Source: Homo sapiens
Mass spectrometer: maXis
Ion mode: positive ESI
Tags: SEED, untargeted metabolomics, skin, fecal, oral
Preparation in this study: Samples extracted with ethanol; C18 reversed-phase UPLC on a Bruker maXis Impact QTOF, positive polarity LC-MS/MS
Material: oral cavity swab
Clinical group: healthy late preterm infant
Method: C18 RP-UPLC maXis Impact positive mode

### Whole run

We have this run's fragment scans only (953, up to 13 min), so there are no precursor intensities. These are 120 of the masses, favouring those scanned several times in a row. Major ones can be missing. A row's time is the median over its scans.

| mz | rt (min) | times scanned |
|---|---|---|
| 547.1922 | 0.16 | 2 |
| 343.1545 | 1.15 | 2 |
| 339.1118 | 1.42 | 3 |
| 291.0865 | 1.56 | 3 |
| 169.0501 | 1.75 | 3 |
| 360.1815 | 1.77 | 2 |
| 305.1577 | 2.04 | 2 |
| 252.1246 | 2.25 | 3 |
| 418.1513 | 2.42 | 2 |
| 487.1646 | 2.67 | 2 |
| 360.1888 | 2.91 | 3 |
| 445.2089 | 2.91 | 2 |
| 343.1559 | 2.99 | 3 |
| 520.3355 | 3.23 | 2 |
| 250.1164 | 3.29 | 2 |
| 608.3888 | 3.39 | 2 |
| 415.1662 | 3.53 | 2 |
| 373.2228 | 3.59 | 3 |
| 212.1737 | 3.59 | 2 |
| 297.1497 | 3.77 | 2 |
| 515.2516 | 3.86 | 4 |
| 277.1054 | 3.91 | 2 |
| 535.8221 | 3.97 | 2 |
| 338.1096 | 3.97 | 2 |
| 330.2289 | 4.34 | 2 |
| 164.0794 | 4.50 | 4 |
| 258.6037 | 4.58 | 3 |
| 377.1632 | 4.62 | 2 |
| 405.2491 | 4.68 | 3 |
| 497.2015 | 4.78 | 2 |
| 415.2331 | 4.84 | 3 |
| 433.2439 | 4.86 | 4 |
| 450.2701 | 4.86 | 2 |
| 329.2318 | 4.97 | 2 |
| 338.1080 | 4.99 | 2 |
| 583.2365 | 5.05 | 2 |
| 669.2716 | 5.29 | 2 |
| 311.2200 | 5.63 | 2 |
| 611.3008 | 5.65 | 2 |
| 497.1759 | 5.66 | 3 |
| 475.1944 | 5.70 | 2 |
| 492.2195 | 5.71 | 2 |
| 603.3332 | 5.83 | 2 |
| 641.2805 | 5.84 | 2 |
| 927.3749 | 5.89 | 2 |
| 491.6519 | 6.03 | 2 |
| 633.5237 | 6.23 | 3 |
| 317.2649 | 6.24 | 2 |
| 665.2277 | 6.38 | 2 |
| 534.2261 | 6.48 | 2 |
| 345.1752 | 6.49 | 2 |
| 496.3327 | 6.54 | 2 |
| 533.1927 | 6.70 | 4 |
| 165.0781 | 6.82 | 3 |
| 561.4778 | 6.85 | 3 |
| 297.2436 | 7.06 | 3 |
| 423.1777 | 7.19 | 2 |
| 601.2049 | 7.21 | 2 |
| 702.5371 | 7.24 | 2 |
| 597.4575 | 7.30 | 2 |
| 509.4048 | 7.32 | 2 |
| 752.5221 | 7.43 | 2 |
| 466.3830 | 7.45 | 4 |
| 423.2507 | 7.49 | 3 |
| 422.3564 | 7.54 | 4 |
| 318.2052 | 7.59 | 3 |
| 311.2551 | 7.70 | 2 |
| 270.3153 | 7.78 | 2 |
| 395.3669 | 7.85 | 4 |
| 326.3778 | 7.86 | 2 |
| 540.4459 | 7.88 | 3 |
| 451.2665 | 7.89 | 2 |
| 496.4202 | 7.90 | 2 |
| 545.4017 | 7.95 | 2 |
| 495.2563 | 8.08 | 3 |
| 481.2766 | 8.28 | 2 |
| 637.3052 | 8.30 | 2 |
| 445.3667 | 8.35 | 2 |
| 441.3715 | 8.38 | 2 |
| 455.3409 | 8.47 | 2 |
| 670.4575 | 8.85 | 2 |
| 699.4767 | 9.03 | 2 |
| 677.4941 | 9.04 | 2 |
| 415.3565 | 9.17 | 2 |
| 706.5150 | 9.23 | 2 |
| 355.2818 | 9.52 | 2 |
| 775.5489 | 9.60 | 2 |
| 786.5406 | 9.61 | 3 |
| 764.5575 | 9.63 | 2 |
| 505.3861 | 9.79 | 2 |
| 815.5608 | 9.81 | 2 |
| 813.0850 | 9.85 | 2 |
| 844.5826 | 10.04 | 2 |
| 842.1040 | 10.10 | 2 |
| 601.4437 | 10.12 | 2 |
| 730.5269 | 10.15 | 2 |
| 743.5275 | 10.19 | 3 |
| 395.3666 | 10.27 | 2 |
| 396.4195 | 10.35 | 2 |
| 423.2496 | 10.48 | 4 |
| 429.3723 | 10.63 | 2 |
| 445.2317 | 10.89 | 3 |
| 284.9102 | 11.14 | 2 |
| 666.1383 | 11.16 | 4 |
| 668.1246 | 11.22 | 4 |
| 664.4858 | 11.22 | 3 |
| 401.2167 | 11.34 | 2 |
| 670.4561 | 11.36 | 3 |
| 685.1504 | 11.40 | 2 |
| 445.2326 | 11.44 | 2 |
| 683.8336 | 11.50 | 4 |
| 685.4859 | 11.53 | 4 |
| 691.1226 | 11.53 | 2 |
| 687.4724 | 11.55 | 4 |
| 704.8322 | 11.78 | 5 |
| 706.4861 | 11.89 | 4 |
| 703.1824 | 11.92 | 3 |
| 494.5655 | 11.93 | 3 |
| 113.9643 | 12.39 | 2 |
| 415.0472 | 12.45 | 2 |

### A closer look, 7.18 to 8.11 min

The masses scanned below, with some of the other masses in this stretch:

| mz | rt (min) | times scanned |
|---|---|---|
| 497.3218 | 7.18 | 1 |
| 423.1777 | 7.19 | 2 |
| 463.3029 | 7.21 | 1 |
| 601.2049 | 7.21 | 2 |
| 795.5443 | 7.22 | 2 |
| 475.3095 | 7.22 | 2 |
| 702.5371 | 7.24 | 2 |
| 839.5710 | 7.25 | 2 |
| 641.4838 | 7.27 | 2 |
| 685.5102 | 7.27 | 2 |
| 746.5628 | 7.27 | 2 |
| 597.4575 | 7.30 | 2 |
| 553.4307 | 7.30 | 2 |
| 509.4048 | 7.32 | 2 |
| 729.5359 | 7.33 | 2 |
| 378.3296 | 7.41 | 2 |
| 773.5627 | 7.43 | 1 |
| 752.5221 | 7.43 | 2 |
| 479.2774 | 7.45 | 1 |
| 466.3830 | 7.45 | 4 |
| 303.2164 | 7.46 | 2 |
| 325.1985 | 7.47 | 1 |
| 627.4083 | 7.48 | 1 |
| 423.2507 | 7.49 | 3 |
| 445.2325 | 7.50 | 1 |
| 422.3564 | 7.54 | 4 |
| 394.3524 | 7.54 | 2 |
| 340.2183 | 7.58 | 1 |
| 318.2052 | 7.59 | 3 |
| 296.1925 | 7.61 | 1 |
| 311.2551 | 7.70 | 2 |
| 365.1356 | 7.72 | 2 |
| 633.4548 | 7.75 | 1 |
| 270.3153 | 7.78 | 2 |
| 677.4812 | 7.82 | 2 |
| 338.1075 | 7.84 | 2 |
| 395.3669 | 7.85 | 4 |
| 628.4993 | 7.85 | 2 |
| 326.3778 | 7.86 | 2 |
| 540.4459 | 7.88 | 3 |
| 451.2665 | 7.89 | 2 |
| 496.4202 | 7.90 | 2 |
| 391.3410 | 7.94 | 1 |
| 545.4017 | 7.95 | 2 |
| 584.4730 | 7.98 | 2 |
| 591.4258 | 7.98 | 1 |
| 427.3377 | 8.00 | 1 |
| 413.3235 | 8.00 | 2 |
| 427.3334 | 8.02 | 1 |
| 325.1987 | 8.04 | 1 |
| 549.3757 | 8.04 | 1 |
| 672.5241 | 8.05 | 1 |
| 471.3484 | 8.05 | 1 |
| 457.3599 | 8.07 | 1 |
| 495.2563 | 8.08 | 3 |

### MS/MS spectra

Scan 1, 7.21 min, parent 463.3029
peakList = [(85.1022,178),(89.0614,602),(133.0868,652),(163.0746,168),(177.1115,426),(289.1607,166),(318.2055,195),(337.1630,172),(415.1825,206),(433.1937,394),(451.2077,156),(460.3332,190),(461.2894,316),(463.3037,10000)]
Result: Small ions: 89.0614 C4H9O2+, 85.1022 C6H13+. Possible markers: 89.0614 (polyethylene glycol unit). Ranked ion formulas (unconfirmed): C22H43N2O8+ 0.08. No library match.

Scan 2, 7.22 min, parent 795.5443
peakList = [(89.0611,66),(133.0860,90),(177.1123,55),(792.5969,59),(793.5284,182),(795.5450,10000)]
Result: Ion formula probably C39H80NaO14+. Another ion of the same compound would help confirm this.

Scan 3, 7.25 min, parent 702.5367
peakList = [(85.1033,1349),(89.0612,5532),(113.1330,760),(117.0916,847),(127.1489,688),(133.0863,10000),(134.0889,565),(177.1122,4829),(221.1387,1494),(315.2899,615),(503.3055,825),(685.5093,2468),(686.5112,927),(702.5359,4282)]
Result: Losses from the precursor: NH3 to 685.5093. Tentatively CCCCCCCCCCCCCOCCOCCOCCOCCOCCOCCOCCOCCOCCOCCOCCO or a related isomer (C35H72O12, [M+NH4]+). Estimated probability 0.52. Likely class: Organooxygen compounds.
Structure candidates for C35H72O12 [M+NH4]+, most likely first: CCCCCCCCCCCCCOCCOCCOCCOCCOCCOCCOCCOCCOCCOCCOCCO (41%); CC(C)CCCCCCCCCCOCCOCCOCCOCCOCCOCCOCCOCCOCCOCCOCCO (7%); none of these (52%)

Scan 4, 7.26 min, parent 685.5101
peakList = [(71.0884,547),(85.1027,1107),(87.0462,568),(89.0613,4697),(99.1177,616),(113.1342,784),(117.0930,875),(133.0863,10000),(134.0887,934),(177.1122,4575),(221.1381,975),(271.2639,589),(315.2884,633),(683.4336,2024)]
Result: Elutes with scan 3, and together they fit one molecule, C35H72O12, as [M+NH4]+ there and [M+H]+ here. The ion is then C35H73O12+.
Structure candidates for C35H72O12 [M+H]+, most likely first: CCCCCCCCCCCCCOCCOCCOCCOCCOCCOCCOCCOCCOCCOCCOCCO (42%); CC(C)CCCCCCCCCCOCCOCCOCCOCCOCCOCCOCCOCCOCCOCCOCCO (5%); none of these (53%)

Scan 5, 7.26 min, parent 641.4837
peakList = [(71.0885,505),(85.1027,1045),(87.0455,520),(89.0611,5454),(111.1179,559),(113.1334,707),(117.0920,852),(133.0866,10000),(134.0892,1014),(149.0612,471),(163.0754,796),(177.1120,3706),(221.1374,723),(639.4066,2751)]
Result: Likely formula C33H68O11 ([M+H]+, ion C33H69O11+). Estimated probability 0.89. Likely class: Organooxygen compounds. This scan alone may not settle the call.
Structure candidates for C33H68O11 [M+H]+, most likely first: C13-Alcohol-10-ethoxylate, CCCCCCCCCCCCCOCCOCCOCCOCCOCCOCCOCCOCCOCCOCCO (27%); none of these (73%)

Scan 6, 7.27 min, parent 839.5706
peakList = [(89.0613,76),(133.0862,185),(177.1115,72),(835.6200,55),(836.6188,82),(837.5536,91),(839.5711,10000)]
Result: Ion formula probably C41H84NaO15+. This scan alone may not settle the call. Estimated probability 0.69.
Structure candidates for C41H84O15 [M+Na]+, most likely first: CCCCCCCCCCCCCOCCOCCOCCOCCOCCOCCOCCOCCOCCOCCOCCOCCOCCOCCO (29%); CC(C)CCCCCCCCCCOCCOCCOCCOCCOCCOCCOCCOCCOCCOCCOCCOCCOCCOCCO (3%); none of these (68%)

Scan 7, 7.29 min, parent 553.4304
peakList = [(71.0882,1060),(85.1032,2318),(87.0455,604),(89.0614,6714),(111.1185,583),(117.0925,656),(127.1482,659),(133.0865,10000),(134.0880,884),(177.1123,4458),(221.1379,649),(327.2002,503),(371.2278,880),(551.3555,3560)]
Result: Likely formula C29H60O9 ([M+H]+, ion C29H61O9+). Estimated probability 0.94.
Structure candidates for C29H60O9 [M+H]+, most likely first: CCCCCCCCCCCCCOCCOCCOCCOCCOCCOCCOCCOCCO (24%); none of these (76%)

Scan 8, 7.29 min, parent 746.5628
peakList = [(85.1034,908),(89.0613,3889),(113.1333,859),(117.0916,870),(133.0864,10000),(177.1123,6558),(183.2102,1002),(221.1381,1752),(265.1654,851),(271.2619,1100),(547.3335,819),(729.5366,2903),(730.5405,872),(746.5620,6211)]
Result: Losses from the precursor: NH3 to 729.5366. Ion formula probably C37H80NO13+. Estimated probability 0.53.
Structure candidates for C37H76O13 [M+NH4]+, most likely first: CCCCCCCCCCCCCOCCOCCOCCOCCOCCOCCOCCOCCOCCOCCOCCOCCO (28%); CC(C)CCCCCCCCCCOCCOCCOCCOCCOCCOCCOCCOCCOCCOCCOCCOCCO (4%); CCCCCCC(CCCCC)COCCOCCOCCOCCOCCOCCOCCOCCOCCOCCOCCOCCO (3%); none of these (65%)

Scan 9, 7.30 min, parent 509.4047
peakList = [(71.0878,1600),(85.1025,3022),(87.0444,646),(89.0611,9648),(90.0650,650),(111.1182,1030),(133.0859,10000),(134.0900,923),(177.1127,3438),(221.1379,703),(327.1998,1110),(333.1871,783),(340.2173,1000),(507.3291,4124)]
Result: Ion formula probably C27H57O8+. Estimated probability 0.52.
Structure candidates for C27H56O8 [M+H]+, most likely first: CCCCCCCCCCCCCOCCOCCOCCOCCOCCOCCOCCO (21%); CC(C)CCCCCCCCCCOCCOCCOCCOCCOCCOCCOCCO (4%); none of these (75%)

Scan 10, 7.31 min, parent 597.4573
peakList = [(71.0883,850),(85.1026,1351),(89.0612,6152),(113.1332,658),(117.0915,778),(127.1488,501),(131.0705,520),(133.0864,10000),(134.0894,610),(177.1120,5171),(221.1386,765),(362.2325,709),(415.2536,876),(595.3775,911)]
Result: Likely formula C31H64O10 ([M+H]+, ion C31H65O10+). Estimated probability 0.91. Likely class: Organooxygen compounds. This scan alone may not settle the call.
Structure candidates for C31H64O10 [M+H]+, most likely first: CCCCCCCCCCCCCOCCOCCOCCOCCOCCOCCOCCOCCOCCO (23%); CC(C)CCCCCCCCCCOCCOCCOCCOCCOCCOCCOCCOCCOCCO (4%); CCCCCCCCCCC(C)COCCOCCOCCOCCOCCOCCOCCOCCOCCO (3%); none of these (70%)

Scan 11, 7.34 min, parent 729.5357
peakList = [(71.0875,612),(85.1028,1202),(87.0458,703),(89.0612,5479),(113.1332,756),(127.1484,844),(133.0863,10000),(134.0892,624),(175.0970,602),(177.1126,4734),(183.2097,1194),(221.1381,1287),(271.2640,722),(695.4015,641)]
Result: Tentatively CCCCCCCCCCCCCOCCOCCOCCOCCOCCOCCOCCOCCOCCOCCOCCOCCO or a related isomer (C37H76O13, [M+H]+). Estimated probability 0.51.
Structure candidates for C37H76O13 [M+H]+, most likely first: CCCCCCCCCCCCCOCCOCCOCCOCCOCCOCCOCCOCCOCCOCCOCCOCCO (36%); CC(C)CCCCCCCCCCOCCOCCOCCOCCOCCOCCOCCOCCOCCOCCOCCOCCO (6%); CCCCCCC(CCCCC)COCCOCCOCCOCCOCCOCCOCCOCCOCCOCCOCCOCCO (5%); CCCCCCCC(CCCCC)OCCOCCOCCOCCOCCOCCOCCOCCOCCOCCOCCOCCO (4%); none of these (49%)

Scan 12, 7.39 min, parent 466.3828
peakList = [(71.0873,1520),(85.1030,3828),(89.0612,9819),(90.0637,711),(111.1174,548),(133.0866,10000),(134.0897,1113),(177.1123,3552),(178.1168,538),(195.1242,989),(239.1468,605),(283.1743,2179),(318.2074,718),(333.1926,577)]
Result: Small ions: 111.1174 C8H15+, 89.0612 C4H9O2+, 85.1030 C6H13+, 71.0873 C5H11+. Possible markers: 89.0612 (polyethylene glycol unit). No confident formula. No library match.

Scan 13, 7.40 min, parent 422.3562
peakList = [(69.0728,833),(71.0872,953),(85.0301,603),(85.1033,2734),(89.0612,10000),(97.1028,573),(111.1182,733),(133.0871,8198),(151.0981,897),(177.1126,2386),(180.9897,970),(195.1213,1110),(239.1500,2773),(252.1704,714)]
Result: Small ions: 111.1182 C8H15+, 89.0612 C4H9O2+, 85.1033 C6H13+, 85.0301 C4H5O2+, 71.0872 C5H11+. Possible markers: 89.0612 (polyethylene glycol unit). No confident formula. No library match.

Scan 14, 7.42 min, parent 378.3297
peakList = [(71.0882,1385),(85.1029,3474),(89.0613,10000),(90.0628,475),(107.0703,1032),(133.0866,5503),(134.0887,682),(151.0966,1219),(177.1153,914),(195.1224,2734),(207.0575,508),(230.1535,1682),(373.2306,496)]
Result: Small ions: 107.0703 C4H11O3+, 89.0613 C4H9O2+, 85.1029 C6H13+. Possible markers: 89.0613 (polyethylene glycol unit). No confident formula. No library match.

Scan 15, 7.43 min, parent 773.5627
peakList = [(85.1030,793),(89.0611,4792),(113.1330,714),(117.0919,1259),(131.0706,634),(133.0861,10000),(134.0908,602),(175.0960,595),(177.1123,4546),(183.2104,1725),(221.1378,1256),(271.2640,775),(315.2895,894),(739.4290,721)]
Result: Ion formula probably C39H81O14+. Another ion of the same compound would help confirm this. Estimated probability 0.70.

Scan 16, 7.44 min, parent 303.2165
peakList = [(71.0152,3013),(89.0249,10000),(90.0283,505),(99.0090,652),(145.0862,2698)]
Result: [M+H]+ of C16H30O5; best candidate, uncertain: dibutyl 2-butoxybutanedioate, CCCCOC(=O)CC(OCCCC)C(=O)OCCCC. Estimated probability 0.58.
Structure candidates for C16H30O5 [M+H]+, most likely first: dibutyl 2-butoxybutanedioate, CCCCOC(=O)CC(OCCCC)C(=O)OCCCC (58%); bis(2-methylpropyl) 2-(2-methylpropoxy)butanedioate, CC(C)COC(=O)CC(OCC(C)C)C(=O)OCC(C)C (9%); none of these (33%)

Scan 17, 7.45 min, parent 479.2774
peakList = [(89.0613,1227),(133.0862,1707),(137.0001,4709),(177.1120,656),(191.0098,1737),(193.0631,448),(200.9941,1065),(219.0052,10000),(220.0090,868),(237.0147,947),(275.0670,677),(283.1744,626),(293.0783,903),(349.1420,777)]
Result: Small ions: 89.0613 C4H9O2+. Ranked ion formulas (unconfirmed): C23H44O8P+ 0.30. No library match.

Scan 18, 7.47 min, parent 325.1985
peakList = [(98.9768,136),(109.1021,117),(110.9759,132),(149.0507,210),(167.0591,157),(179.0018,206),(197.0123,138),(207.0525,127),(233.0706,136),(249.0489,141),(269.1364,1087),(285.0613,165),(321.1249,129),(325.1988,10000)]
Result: Elutes with scan 16, and together they fit one molecule, C16H30O5, as [M+H]+ there and [M+Na]+ here. The ion is then C16H30NaO5+.

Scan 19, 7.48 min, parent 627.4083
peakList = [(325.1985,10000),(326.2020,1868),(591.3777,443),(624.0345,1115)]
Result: Appears at about the same time as scan 16, and the two masses fit one molecule, C16H30O5, as [M+H]+ there and [2M+Na]+ here. The ion is then C32H60NaO10+.

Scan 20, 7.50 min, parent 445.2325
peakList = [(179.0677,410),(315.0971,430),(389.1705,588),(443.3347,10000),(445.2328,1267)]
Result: Ion formula probably C20H39NaO7P+. Some main peaks are unassigned, so the spectrum may be mixed.

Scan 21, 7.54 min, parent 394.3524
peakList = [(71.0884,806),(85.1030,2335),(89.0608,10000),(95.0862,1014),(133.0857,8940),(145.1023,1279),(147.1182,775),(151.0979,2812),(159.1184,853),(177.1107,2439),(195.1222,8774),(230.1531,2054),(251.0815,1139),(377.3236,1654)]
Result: Tentatively 2-[2-[2-(2-tridecoxyethoxy)ethoxy]ethoxy]ethanol, CCCCCCCCCCCCCOCCOCCOCCOCCO or a related isomer (C21H44O5, [M+NH4]+). This scan alone may not settle the call. Estimated probability 0.58.

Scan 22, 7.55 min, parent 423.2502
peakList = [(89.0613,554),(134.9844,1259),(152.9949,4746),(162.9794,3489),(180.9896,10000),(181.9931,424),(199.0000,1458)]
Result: [M+H]+ of C20H39O7P; best candidate, uncertain: dibutyl 2-dibutoxyphosphorylbutanedioate, CCCCOC(=O)CC(C(=O)OCCCC)P(=O)(OCCCC)OCCCC. Estimated probability 0.64.
Structure candidates for C20H39O7P [M+H]+, most likely first: dibutyl 2-dibutoxyphosphorylbutanedioate, CCCCOC(=O)CC(C(=O)OCCCC)P(=O)(OCCCC)OCCCC (64%); none of these (36%)

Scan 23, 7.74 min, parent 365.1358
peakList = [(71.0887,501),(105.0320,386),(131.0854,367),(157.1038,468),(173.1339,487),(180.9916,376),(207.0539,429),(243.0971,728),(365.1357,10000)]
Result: Likely formula C20H22O5 ([M+Na]+, ion C20H22NaO5+). This scan alone may not settle the call. Estimated probability 0.84.
Structure candidates for C20H22O5 [M+Na]+, most likely first: Di(propylene glycol) dibenzoate, CC(COCC(C)OC(=O)c1ccccc1)OC(=O)c1ccccc1 (23%); 2-(2-benzoyloxypropoxy)propyl benzoate, CC(COC(=O)c1ccccc1)OCC(C)OC(=O)c1ccccc1 (16%); 3-(3-benzoyloxypropoxy)propyl benzoate, O=C(OCCCOCCCOC(=O)c1ccccc1)c1ccccc1 (12%); 2-(1-benzoyloxypropan-2-yloxy)propyl benzoate, CC(COC(=O)c1ccccc1)OC(C)COC(=O)c1ccccc1 (5%); none of these (44%)

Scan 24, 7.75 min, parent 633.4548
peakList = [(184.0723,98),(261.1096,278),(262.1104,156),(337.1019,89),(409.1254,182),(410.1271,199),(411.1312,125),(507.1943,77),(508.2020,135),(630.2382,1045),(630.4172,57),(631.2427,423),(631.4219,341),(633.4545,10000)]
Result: Composition C32H66NaO10+; not identified further. Another ion of the same compound would help confirm this.

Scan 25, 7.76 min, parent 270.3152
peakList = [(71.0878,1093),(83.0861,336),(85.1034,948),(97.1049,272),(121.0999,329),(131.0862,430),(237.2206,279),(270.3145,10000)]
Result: Composition C18H40N+; not identified further. Estimated probability 1.00.

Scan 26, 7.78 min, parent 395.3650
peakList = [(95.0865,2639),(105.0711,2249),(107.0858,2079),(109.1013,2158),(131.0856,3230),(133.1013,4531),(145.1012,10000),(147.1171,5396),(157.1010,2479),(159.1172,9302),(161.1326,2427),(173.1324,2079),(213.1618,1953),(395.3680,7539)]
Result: Ion formula probably C29H47+. Estimated probability 0.88.
Structure candidates, most likely first: Ikshusterol, CCC(CCC(C)C1CCC2C3C(O)C=C4CC(O)CCC4(C)C3CCC12C)C(C)C as [M+H-2H2O]+ (19%); Stigmast-4-ene-3,6-diol, CCC(CCC(C)C1CCC2C3CC(O)C4=CC(O)CCC4(C)C3CCC12C)C(C)C as [M+H-2H2O]+ (4%); CCC(CCC(C)C1CCC2C3C=CC4=CC=CCC4(C)C3CCC12C)C(C)C as [M+H]+ (4%); none of these (73%)

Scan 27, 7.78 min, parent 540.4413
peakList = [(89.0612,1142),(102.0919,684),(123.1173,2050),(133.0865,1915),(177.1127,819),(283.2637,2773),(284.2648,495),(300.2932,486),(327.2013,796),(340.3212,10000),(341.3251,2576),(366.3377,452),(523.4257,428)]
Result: Ion formula probably C28H62NO8+. This scan alone may not settle the call.

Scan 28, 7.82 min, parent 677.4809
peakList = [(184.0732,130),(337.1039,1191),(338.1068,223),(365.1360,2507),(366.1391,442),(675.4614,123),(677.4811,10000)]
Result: Ion formula probably C34H70NaO11+. Another ion of the same compound would help confirm this.

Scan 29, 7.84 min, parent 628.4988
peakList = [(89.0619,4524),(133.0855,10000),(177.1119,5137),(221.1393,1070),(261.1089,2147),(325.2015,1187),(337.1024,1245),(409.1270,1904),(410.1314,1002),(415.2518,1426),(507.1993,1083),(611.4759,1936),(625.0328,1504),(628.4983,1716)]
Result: Likely formula C32H66O10 ([M+NH4]+, ion C32H70NO10+). Estimated probability 0.94.
Structure candidates for C32H66O10 [M+NH4]+, most likely first: CCCCCCCCCCCCCCOCCOCCOCCOCCOCCOCCOCCOCCOCCO (49%); none of these (51%)

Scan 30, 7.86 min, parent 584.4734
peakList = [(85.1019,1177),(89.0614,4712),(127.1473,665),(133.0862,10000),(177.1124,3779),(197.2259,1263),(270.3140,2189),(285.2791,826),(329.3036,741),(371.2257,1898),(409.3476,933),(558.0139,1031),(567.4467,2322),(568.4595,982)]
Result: Composition C30H66NO9+; not identified further. Estimated probability 1.00.

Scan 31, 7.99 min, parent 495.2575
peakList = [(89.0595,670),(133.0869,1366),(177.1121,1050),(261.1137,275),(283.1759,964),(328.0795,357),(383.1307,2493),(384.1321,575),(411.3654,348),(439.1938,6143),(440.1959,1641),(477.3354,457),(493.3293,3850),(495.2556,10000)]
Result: Losses from the precursor: C4H8 to 439.1938. Small ions: 89.0595 C4H9O2+. No confident formula. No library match.

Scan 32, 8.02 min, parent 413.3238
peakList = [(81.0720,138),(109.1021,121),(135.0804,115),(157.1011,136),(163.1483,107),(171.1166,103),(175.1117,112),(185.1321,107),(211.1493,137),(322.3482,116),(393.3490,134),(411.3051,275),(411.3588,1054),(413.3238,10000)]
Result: Small ions: 81.0720 C6H9+. No confident formula. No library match.

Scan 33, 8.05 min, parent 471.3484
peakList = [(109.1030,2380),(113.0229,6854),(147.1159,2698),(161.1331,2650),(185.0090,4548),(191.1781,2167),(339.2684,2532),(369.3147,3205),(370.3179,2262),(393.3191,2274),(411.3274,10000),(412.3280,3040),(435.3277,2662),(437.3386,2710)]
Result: Composition C30H47O4+; not identified further. Estimated probability 0.94.

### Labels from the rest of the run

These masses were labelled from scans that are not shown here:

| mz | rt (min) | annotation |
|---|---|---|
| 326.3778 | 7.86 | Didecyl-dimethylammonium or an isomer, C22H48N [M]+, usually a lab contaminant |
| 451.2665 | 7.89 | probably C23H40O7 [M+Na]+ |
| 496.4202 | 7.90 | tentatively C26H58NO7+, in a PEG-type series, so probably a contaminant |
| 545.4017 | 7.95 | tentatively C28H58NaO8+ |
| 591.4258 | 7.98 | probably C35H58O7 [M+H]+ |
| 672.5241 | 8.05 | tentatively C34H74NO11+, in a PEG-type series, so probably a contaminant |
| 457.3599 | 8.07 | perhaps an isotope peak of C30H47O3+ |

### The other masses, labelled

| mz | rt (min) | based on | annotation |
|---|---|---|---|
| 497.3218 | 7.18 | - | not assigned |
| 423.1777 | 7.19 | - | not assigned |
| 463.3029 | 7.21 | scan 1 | not assigned |
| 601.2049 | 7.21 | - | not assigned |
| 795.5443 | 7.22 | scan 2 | tentatively C39H80NaO14+ |
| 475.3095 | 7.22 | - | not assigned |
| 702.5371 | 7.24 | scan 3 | tentatively CCCCCCCCCCCCCOCCOCCOCCOCCOCCOCCOCCOCCOCCOCCOCCO or an isomer, C35H72O12 [M+NH4]+, usually a lab contaminant |
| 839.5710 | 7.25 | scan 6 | tentatively C41H84NaO15+ |
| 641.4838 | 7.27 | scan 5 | probably C33H68O11 [M+H]+, in a PEG-type series, so probably a contaminant |
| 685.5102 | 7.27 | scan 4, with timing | probably [M+H]+ of the molecule that gives 702.5371 (C35H72O12), usually a lab contaminant |
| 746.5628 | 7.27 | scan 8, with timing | probably [M+NH4]+ of the molecule that gives 729.5359 (C37H76O13), usually a lab contaminant |
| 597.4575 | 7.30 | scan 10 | probably C31H64O10 [M+H]+, in a PEG-type series, so probably a contaminant |
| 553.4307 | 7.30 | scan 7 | probably C29H60O9 [M+H]+, in a PEG-type series, so probably a contaminant |
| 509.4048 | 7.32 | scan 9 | tentatively C27H57O8+, in a PEG-type series, so probably a contaminant |
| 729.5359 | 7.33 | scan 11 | tentatively CCCCCCCCCCCCCOCCOCCOCCOCCOCCOCCOCCOCCOCCOCCOCCOCCO or an isomer, C37H76O13 [M+H]+, usually a lab contaminant |
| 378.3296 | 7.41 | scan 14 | not assigned |
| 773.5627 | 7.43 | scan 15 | tentatively C39H81O14+, in a PEG-type series, so probably a contaminant |
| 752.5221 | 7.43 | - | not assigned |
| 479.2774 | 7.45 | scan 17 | not assigned |
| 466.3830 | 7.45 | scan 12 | not assigned |
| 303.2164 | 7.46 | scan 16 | tentatively dibutyl 2-butoxybutanedioate, C16H30O5 [M+H]+, usually a lab contaminant |
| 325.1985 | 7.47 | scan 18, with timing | probably [M+Na]+ of the molecule that gives 303.2164 (tentatively dibutyl 2-butoxybutanedioate), usually a lab contaminant |
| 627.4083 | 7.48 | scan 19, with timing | probably [2M+Na]+ of the molecule that gives 303.2164 (tentatively dibutyl 2-butoxybutanedioate), usually a lab contaminant |
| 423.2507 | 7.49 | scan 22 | tentatively dibutyl 2-dibutoxyphosphorylbutanedioate, C20H39O7P [M+H]+, usually a lab contaminant |
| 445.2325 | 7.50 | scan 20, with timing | probably [M+Na]+ of the molecule that gives 423.2507 (tentatively dibutyl 2-dibutoxyphosphorylbutanedioate), usually a lab contaminant |
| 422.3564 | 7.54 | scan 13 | not assigned |
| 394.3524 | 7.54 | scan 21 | tentatively 2-[2-[2-(2-tridecoxyethoxy)ethoxy]ethoxy]ethanol or an isomer, C21H44O5 [M+NH4]+, usually a lab contaminant |
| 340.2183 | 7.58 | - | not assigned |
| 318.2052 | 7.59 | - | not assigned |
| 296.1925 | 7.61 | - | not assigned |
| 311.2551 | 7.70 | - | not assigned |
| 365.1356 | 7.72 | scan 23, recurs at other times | probably C20H22O5 [M+Na]+ (perhaps background, or a peak's tail) |
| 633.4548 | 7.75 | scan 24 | probably C32H66NaO10+ |
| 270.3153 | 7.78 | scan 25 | C18H40N+ |
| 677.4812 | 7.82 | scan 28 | tentatively C34H70NaO11+ |
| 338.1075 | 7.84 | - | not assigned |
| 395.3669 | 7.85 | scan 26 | tentatively C29H47+ |
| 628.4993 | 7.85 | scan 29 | probably C32H66O10 [M+NH4]+, in a PEG-type series, so probably a contaminant |
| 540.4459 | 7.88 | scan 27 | tentatively C28H62NO8+, in a PEG-type series, so probably a contaminant |
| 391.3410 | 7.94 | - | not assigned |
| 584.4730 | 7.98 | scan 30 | C30H66NO9+, in a PEG-type series, so probably a contaminant |
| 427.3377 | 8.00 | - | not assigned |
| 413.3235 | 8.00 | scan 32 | not assigned |
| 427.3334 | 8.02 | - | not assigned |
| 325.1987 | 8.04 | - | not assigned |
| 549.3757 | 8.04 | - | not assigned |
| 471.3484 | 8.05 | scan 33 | C30H47O4+ |
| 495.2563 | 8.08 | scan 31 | not assigned |

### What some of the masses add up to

- At 7.24 min, 2 masses probably come from one molecule, tentatively CCCCCCCCCCCCCOCCOCCOCCOCCOCCOCCOCCOCCOCCOCCOCCO or an isomer (C35H72O12), usually a lab contaminant: 702.5371 [M+NH4]+ and 685.5102 [M+H]+.
- At 7.33 min, 2 masses probably come from one molecule, tentatively CCCCCCCCCCCCCOCCOCCOCCOCCOCCOCCOCCOCCOCCOCCOCCOCCO or an isomer (C37H76O13), usually a lab contaminant: 729.5359 [M+H]+ and 746.5628 [M+NH4]+.
- At 7.46 min, 3 masses probably come from one molecule, tentatively dibutyl 2-butoxybutanedioate (C16H30O5), usually a lab contaminant: 303.2164 [M+H]+, 325.1985 [M+Na]+ and 627.4083 [2M+Na]+.
- At 7.49 min, 2 masses probably come from one molecule, tentatively dibutyl 2-dibutoxyphosphorylbutanedioate (C20H39O7P), usually a lab contaminant: 423.2507 [M+H]+ and 445.2325 [M+Na]+.